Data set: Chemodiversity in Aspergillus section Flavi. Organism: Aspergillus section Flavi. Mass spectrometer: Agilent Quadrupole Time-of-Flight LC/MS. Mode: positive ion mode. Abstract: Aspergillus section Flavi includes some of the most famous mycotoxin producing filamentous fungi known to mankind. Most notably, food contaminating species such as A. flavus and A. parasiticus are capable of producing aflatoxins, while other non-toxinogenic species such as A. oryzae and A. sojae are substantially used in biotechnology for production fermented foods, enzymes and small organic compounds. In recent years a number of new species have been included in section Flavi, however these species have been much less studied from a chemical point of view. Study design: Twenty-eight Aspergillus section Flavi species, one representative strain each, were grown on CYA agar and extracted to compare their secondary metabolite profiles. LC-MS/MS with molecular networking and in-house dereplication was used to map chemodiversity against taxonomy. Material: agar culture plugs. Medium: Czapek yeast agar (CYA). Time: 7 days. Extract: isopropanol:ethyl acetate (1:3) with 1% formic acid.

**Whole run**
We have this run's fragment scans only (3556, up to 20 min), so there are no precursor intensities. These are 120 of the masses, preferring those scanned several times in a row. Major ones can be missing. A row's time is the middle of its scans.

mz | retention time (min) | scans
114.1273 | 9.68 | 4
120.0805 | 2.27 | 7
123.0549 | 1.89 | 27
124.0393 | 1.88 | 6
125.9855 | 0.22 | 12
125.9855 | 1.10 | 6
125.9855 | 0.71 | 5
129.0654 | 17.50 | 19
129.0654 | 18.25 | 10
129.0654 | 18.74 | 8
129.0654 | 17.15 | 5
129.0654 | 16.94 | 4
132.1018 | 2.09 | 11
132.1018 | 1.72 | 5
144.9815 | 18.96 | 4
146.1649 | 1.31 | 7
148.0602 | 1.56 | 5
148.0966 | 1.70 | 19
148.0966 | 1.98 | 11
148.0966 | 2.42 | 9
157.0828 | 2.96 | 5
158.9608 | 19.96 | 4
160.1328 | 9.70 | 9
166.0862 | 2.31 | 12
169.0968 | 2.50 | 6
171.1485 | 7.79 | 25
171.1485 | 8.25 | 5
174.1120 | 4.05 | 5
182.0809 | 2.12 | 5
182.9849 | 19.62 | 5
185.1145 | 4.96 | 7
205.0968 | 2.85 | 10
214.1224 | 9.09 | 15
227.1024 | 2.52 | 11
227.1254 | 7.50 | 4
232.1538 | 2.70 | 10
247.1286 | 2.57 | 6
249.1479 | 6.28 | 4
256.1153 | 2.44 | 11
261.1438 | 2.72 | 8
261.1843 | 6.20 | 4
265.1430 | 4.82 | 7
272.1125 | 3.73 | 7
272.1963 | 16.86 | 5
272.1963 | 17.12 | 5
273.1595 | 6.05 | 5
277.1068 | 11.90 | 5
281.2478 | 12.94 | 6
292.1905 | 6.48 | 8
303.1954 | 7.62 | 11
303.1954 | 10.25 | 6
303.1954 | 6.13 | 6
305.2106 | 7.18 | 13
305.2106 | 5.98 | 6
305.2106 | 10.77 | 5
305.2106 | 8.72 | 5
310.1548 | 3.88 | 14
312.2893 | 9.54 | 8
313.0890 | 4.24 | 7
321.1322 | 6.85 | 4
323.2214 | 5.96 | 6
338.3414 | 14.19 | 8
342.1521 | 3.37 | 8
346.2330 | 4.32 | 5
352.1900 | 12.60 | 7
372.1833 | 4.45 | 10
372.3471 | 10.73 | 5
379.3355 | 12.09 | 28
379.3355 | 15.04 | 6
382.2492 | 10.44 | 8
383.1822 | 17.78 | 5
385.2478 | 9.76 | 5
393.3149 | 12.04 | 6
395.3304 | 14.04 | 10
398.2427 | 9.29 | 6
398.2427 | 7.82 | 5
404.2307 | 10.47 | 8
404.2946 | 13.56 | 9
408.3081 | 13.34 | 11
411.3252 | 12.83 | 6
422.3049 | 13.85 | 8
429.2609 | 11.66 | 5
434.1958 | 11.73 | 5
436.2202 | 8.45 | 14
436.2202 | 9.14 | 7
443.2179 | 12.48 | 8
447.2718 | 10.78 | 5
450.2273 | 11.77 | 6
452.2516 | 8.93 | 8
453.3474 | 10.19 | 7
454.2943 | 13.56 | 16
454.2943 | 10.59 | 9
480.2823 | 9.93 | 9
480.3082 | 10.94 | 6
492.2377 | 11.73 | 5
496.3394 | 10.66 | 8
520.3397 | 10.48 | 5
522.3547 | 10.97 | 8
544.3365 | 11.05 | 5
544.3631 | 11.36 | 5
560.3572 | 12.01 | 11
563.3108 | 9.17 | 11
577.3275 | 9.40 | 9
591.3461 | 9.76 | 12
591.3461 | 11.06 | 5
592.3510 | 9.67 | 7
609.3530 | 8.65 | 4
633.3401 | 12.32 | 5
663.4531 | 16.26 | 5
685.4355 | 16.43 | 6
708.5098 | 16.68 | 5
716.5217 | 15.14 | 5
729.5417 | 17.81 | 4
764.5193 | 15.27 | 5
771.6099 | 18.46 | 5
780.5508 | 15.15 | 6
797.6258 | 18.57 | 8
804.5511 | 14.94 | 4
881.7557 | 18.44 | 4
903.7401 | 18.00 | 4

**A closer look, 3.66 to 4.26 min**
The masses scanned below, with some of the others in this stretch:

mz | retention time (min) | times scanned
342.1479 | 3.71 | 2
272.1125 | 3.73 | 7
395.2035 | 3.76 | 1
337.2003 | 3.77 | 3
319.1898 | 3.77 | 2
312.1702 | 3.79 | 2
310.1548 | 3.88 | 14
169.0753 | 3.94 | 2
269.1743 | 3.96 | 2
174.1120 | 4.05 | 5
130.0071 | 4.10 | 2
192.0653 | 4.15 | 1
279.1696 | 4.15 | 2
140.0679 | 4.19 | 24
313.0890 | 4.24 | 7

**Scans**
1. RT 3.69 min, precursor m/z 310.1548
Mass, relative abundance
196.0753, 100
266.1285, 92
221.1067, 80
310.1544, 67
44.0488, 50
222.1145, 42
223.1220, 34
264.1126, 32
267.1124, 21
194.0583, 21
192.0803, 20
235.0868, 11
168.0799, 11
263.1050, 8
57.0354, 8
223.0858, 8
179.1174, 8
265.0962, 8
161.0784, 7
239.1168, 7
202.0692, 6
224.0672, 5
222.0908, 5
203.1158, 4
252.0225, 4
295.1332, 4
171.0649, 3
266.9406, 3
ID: Ion formula C18H20N3O2+; adduct and structure open. (p = 0.99).
Annotated peaks:
310.1544 = C18H20N3O2+ precursor
267.1124 = C16H15N2O2+ (loss of C2H5N)
266.1285 = C16H16N3O+ (loss of C2H4O)
265.0962 = C16H13N2O2+ (loss of C2H7N)
264.1126 = C16H14N3O+ (loss of C2H6O)
239.1168 = C15H15N2O+ (loss of C3H5NO)
235.0868 = C15H11N2O+ (loss of C3H9NO)
223.1220 = C15H15N2+ (loss of C3H5NO2)
223.0858 = C14H11N2O+ (loss of C4H9NO)
222.1145 = C15H14N2+•
222.0908 = C15H12NO+ (loss of C3H8N2O)
221.1067 = C15H13N2+ (loss of C3H7NO2)
196.0753 = C13H10NO+
192.0803 = C14H10N+
179.1174 = C10H15N2O+
168.0799 = C12H10N+
44.0488 = C2H6N+

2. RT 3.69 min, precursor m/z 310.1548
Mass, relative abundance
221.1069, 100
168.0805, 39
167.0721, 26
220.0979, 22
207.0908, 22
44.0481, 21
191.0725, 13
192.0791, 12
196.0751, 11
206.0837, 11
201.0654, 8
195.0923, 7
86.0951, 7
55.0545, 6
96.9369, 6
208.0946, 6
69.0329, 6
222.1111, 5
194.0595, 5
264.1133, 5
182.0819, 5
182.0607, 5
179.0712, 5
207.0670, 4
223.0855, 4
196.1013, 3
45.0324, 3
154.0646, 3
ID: Ion formula C18H20N3O2+; adduct and structure open. (p = 0.96).
Annotated peaks:
264.1133 = C16H14N3O+ (loss of C2H6O)
223.0855 = C14H11N2O+ (loss of C4H9NO)
221.1069 = C15H13N2+ (loss of C3H7NO2)
207.0908 = C14H11N2+
206.0837 = C14H10N2+•
201.0654 = C11H9N2O2+
196.0751 = C13H10NO+
194.0595 = C13H8NO+
191.0725 = C14H9N+•
168.0805 = C12H10N+
167.0721 = C12H9N+•
69.0329 = C4H5O+
55.0545 = C4H7+

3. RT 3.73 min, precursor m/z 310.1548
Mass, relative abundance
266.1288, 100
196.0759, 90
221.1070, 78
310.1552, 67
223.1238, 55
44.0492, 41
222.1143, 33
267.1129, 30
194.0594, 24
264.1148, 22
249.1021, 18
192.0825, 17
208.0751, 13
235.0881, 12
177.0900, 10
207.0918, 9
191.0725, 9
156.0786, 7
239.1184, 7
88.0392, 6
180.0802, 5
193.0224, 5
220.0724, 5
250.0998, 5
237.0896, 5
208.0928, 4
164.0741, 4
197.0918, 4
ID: Ion formula C18H20N3O2+; adduct and structure open. (p = 0.99).
Annotated peaks:
310.1552 = C18H20N3O2+ precursor
267.1129 = C16H15N2O2+ (loss of C2H5N)
266.1288 = C16H16N3O+ (loss of C2H4O)
249.1021 = C16H13N2O+ (loss of C2H7NO)
237.0896 = C16H13O2+ (loss of C2H7N3)
222.1143 = C15H14N2+•
221.1070 = C15H13N2+ (loss of C3H7NO2)
208.0751 = C14H10NO+
207.0918 = C14H11N2+
196.0759 = C13H10NO+
194.0594 = C13H8NO+
180.0802 = C13H10N+
177.0900 = C11H13O2+
88.0392 = C3H6NO2+
44.0492 = C2H6N+

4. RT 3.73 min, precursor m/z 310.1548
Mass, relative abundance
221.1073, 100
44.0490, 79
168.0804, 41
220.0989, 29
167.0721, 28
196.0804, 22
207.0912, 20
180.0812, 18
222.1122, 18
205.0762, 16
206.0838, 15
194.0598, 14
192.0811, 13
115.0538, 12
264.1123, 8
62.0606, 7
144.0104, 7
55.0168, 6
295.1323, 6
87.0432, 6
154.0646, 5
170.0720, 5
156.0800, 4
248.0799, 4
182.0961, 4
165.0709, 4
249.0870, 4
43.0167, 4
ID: Ion formula C18H20N3O2+; adduct and structure open. (p = 0.96).
Annotated peaks:
264.1123 = C16H14N3O+ (loss of C2H6O)
221.1073 = C15H13N2+ (loss of C3H7NO2)
220.0989 = C15H12N2+•
207.0912 = C14H11N2+
206.0838 = C14H10N2+•
205.0762 = C14H9N2+
194.0598 = C13H8NO+
192.0811 = C14H10N+
182.0961 = C13H12N+
180.0812 = C13H10N+
168.0804 = C12H10N+
167.0721 = C12H9N+•
156.0800 = C11H10N+
154.0646 = C11H8N+
115.0538 = C9H7+
87.0432 = C4H7O2+
62.0606 = C2H8NO+
55.0168 = C3H3O+
44.0490 = C2H6N+

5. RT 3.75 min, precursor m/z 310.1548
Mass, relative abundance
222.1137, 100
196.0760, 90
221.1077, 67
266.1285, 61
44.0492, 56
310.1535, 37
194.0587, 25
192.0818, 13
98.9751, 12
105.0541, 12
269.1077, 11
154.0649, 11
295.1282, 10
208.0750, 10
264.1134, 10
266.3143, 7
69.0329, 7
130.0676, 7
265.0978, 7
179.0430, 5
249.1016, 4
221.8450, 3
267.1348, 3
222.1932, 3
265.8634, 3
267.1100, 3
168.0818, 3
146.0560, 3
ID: Ion formula C18H20N3O2+; adduct and structure open. (p = 0.99).
Annotated peaks:
310.1535 = C18H20N3O2+ precursor
266.1285 = C16H16N3O+ (loss of C2H4O)
222.1137 = C15H14N2+•
221.1077 = C15H13N2+ (loss of C3H7NO2)
208.0750 = C14H10NO+
196.0760 = C13H10NO+
194.0587 = C13H8NO+
154.0649 = C11H8N+
69.0329 = C4H5O+
44.0492 = C2H6N+

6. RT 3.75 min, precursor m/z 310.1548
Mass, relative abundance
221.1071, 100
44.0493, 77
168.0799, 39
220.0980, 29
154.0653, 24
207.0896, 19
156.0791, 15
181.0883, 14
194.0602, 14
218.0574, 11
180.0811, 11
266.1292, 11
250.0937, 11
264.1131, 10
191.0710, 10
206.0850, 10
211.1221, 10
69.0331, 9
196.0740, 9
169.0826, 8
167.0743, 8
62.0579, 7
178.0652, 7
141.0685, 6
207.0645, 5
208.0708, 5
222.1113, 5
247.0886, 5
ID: Ion formula C18H20N3O2+; adduct and structure open. (p = 0.96).
Annotated peaks:
264.1131 = C16H14N3O+ (loss of C2H6O)
221.1071 = C15H13N2+ (loss of C3H7NO2)
220.0980 = C15H12N2+•
211.1221 = C14H15N2+ (loss of C4H5NO2)
194.0602 = C13H8NO+
181.0883 = C13H11N+•
180.0811 = C13H10N+
178.0652 = C13H8N+
168.0799 = C12H10N+
154.0653 = C11H8N+
69.0331 = C4H5O+
44.0493 = C2H6N+

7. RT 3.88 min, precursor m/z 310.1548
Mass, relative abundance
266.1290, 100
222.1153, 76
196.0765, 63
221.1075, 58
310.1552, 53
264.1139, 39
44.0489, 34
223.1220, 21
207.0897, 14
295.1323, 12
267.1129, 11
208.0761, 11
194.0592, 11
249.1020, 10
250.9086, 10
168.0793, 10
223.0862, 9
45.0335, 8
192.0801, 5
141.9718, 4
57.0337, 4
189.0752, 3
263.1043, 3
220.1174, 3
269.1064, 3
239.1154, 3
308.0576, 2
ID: Ion formula C18H20N3O2+; adduct and structure open. (p = 0.99).
Annotated peaks:
310.1552 = C18H20N3O2+ precursor
267.1129 = C16H15N2O2+ (loss of C2H5N)
266.1290 = C16H16N3O+ (loss of C2H4O)
249.1020 = C16H13N2O+ (loss of C2H7NO)
223.1220 = C15H15N2+ (loss of C3H5NO2)
223.0862 = C14H11N2O+ (loss of C4H9NO)
222.1153 = C15H14N2+•
221.1075 = C15H13N2+ (loss of C3H7NO2)
208.0761 = C14H10NO+
194.0592 = C13H8NO+
192.0801 = C14H10N+
45.0335 = C2H5O+
44.0489 = C2H6N+

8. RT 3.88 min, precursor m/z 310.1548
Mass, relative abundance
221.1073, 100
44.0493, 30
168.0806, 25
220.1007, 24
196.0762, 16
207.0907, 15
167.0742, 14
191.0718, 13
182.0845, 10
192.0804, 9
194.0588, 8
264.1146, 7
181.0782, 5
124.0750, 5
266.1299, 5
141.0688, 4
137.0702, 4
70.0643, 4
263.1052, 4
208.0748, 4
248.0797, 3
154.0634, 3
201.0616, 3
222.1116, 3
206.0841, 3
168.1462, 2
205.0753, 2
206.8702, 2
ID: Ion formula C18H20N3O2+; adduct and structure open. (p = 0.96).
Annotated peaks:
221.1073 = C15H13N2+ (loss of C3H7NO2)
207.0907 = C14H11N2+
196.0762 = C13H10NO+
194.0588 = C13H8NO+
192.0804 = C14H10N+
191.0718 = C14H9N+•
168.0806 = C12H10N+
141.0688 = C11H9+
137.0702 = C7H9N2O+
124.0750 = C7H10NO+
70.0643 = C4H8N+
44.0493 = C2H6N+

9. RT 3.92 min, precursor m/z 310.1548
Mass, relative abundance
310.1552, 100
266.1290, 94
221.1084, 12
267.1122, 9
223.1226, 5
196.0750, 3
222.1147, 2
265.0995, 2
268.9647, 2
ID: Ion formula C18H20N3O2+; adduct and structure open. (p = 0.99).
Annotated peaks:
310.1552 = C18H20N3O2+ precursor
267.1122 = C16H15N2O2+ (loss of C2H5N)
266.1290 = C16H16N3O+ (loss of C2H4O)
223.1226 = C15H15N2+ (loss of C3H5NO2)

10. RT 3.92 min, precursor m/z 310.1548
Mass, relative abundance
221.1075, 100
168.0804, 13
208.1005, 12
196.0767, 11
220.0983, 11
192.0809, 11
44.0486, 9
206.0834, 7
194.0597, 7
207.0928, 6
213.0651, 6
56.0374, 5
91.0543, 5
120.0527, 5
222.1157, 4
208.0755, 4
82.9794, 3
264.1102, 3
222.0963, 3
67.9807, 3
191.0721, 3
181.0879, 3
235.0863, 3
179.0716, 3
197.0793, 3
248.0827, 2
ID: Ion formula C18H20N3O2+; adduct and structure open. (p = 0.96).
Annotated peaks:
221.1075 = C15H13N2+ (loss of C3H7NO2)
220.0983 = C15H12N2+•
213.0651 = C12H9N2O2+ (loss of C6H11N)
194.0597 = C13H8NO+
192.0809 = C14H10N+
168.0804 = C12H10N+
91.0543 = C7H7+
44.0486 = C2H6N+

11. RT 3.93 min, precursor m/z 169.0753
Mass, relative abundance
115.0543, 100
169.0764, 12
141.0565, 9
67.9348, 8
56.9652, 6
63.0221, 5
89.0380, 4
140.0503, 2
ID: Tentatively Norharman, c1ccc2c(c1)[nH]c1cnccc12 (C11H8N2, [M+H]+). (p = 0.58). Class: Indoles and derivatives.
Annotated peaks:
169.0764 = C11H9N2+ precursor
115.0543 = C9H7+ (loss of C2H2N2)
89.0380 = C7H5+ (loss of C4H4N2)
63.0221 = C5H3+
Structure candidates for C11H8N2 [M+H]+, most likely first:
Norharman, c1ccc2c(c1)[nH]c1cnccc12 58%
5-Carboline, c1ccc2c(c1)[nH]c1ccncc12 5%
none of these 37%

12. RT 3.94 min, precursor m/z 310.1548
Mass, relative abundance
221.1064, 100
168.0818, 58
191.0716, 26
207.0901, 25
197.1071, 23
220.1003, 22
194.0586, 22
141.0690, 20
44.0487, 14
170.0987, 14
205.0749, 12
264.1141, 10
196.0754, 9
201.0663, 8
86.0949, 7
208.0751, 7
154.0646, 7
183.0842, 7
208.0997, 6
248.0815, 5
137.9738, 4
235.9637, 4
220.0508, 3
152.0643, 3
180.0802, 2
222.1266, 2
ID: Ion formula C18H20N3O2+; adduct and structure open. (p = 0.96).
Annotated peaks:
248.0815 = C15H10N3O+
221.1064 = C15H13N2+ (loss of C3H7NO2)
208.0751 = C14H10NO+
205.0749 = C14H9N2+
201.0663 = C11H9N2O2+
197.1071 = C13H13N2+
196.0754 = C13H10NO+
194.0586 = C13H8NO+
191.0716 = C14H9N+•
154.0646 = C11H8N+
141.0690 = C11H9+
44.0487 = C2H6N+

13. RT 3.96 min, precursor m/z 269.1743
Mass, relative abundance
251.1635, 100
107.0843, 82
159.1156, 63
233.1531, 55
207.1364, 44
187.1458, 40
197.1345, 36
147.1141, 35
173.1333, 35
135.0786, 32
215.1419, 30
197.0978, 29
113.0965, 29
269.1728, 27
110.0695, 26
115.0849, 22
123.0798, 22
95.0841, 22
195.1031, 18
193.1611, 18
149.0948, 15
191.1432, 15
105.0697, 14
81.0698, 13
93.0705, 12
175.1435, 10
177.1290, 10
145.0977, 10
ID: Ion formula C15H25O4+; adduct and structure open. (p = 1.00).
Annotated peaks:
269.1728 = C15H25O4+ precursor
251.1635 = C15H23O3+ (loss of H2O)
233.1531 = C15H21O2+ (loss of 2 H2O)
215.1419 = C15H19O+ (loss of 3 H2O)
191.1432 = C13H19O+ (loss of C2H6O3)
159.1156 = C12H15+
149.0948 = C10H13O+
123.0798 = C8H11O+
113.0965 = C7H13O+
107.0843 = C8H11+
105.0697 = C8H9+
93.0705 = C7H9+
81.0698 = C6H9+

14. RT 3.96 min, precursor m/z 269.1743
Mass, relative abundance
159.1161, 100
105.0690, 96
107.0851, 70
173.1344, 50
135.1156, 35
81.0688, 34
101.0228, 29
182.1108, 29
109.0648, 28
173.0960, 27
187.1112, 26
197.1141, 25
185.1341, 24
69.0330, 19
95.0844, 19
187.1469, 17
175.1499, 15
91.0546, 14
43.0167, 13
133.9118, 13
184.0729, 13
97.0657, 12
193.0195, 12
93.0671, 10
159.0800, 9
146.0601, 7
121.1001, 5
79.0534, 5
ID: Ion formula C15H25O4+; adduct and structure open. (p = 0.98).
Annotated peaks:
187.1469 = C14H19+
187.1112 = C13H15O+
173.0960 = C12H13O+
159.1161 = C12H15+
135.1156 = C10H15+
121.1001 = C9H13+
109.0648 = C7H9O+
107.0851 = C8H11+
105.0690 = C8H9+
101.0228 = C4H5O3+
95.0844 = C7H11+
91.0546 = C7H7+
81.0688 = C6H9+
79.0534 = C6H7+
69.0330 = C4H5O+

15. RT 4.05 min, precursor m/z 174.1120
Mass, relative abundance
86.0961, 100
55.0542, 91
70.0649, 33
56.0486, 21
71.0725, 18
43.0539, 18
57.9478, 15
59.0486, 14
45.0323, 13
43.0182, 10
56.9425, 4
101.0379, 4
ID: Ion C8H16NO3+, likely [M+H]+ of C8H15NO3; structure open. (p = 0.96). Class: Carboxylic acids and derivatives.
Annotated peaks:
86.0961 = C5H12N+ (loss of C3H4O3)
70.0649 = C4H8N+
59.0486 = C3H7O+
56.0486 = C3H6N+
55.0542 = C4H7+
43.0539 = C3H7+
43.0182 = C2H3O+
Structure candidates for C8H15NO3 [M+H]+, most likely first:
2-[acetyl(methyl)amino]-3-methylbutanoic acid, CC(=O)N(C)C(C(=O)O)C(C)C 15%
none of these 85%

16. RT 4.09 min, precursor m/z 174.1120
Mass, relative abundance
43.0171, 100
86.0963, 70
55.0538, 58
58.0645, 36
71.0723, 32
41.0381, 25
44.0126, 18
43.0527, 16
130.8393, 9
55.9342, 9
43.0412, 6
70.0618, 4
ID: Ion C8H16NO3+, likely [M+H]+ of C8H15NO3; structure open. (p = 0.99).
Annotated peaks:
86.0963 = C5H12N+ (loss of C3H4O3)
58.0645 = C3H8N+
55.0538 = C4H7+
44.0126 = CH2NO+
43.0171 = C2H3O+
41.0381 = C3H5+
Structure candidates for C8H15NO3 [M+H]+, most likely first:
N-acetyl-l-leucine, CC(=O)NC(CC(C)C)C(=O)O 33%
N-Acetyl-allo-isoleucine, CCC(C)C(NC(C)=O)C(=O)O 4%
2-[acetyl(methyl)amino]-3-methylbutanoic acid, CC(=O)N(C)C(C(=O)O)C(C)C 3%
none of these 60%

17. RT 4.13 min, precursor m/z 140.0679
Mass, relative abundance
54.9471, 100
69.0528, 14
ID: Ion formula probably C5H11NNaO2+. A better scan would help confirm this. Much of the strong signal is not assigned to this ion.

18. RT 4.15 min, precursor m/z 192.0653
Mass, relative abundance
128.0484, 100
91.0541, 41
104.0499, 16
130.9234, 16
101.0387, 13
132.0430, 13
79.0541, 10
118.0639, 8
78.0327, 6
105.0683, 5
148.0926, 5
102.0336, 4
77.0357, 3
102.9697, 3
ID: Tentatively (2-oxo-2,3-dihydro-1H-indol-3-yl)acetic acid, O=C(O)CC1C(O)=Nc2ccccc21 (C10H9NO3, [M+H]+). (p = 0.57).
Annotated peaks:
128.0484 = C9H6N+ (loss of CH2O2 + H2O)
118.0639 = C8H8N+ (loss of C2H2O3)
104.0499 = C7H6N+ (loss of C3H4O3)
101.0387 = C8H5+ (loss of C2H5NO3)
91.0541 = C7H7+
79.0541 = C6H7+
78.0327 = C5H4N+
Structure candidates for C10H9NO3 [M+H]+, most likely first:
(2-oxo-2,3-dihydro-1H-indol-3-yl)acetic acid, O=C(O)CC1C(O)=Nc2ccccc21 57%
4-hydroxy-1,2-dihydroquinoline-2-carboxylic acid, O=C(O)C1C=C(O)c2ccccc2N1 13%
3-hydroxy-3,4-dihydro-1H-1-benzazepine-2,5-dione, O=C1CC(O)C(=O)Nc2ccccc21 8%
2-oxo-1,2,3,4-tetrahydroquinoline-4-carboxylic acid, O=C(O)C1CC(O)=Nc2ccccc21 8%
none of these 14%

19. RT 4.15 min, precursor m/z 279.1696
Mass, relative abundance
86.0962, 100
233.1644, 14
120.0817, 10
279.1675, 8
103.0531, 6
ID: [M+H]+ of C15H22N2O3; probably H-Ile-Phe, CCC(C)C(N)C(=O)NC(Cc1ccccc1)C(=O)O or a near isomer. (p = 0.74). Class: Carboxylic acids and derivatives.
Annotated peaks:
279.1675 = C15H23N2O3+ precursor
233.1644 = C14H21N2O+ (loss of CH2O2)
103.0531 = C8H7+
86.0962 = C5H12N+
Structure candidates for C15H22N2O3 [M+H]+, most likely first:
H-Ile-Phe, CCC(C)C(N)C(=O)NC(Cc1ccccc1)C(=O)O 35%
H-Leu-Phe-OH, CC(C)CC(N)C(=O)NC(Cc1ccccc1)C(=O)O 22%
none of these 43%

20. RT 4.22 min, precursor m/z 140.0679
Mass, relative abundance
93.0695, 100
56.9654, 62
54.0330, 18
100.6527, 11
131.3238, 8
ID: Ion formula probably C5H11NNaO2+. A better scan would help confirm this. Much of the strong signal is not assigned to this ion.

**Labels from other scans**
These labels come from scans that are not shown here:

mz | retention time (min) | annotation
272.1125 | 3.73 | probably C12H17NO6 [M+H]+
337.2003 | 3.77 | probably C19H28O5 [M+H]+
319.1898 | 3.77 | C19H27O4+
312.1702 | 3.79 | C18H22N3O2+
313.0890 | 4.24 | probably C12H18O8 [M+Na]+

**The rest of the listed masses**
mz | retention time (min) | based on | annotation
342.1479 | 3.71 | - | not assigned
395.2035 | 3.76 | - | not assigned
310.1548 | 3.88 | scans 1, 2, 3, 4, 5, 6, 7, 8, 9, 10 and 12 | C18H20N3O2+
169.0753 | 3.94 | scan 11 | tentatively Norharman, C11H8N2 [M+H]+
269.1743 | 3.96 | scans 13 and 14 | C15H25O4+
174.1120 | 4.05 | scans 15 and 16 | probably C8H15NO3 [M+H]+
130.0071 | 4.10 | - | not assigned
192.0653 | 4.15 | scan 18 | tentatively (2-oxo-2,3-dihydro-1H-indol-3-yl)acetic acid, C10H9NO3 [M+H]+
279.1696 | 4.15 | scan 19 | likely H-Ile-Phe or an isomer, C15H22N2O3 [M+H]+
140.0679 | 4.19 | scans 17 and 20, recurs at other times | tentatively C5H11NNaO2+ (the spectrum may be mixed) (perhaps background, or a peak's tail)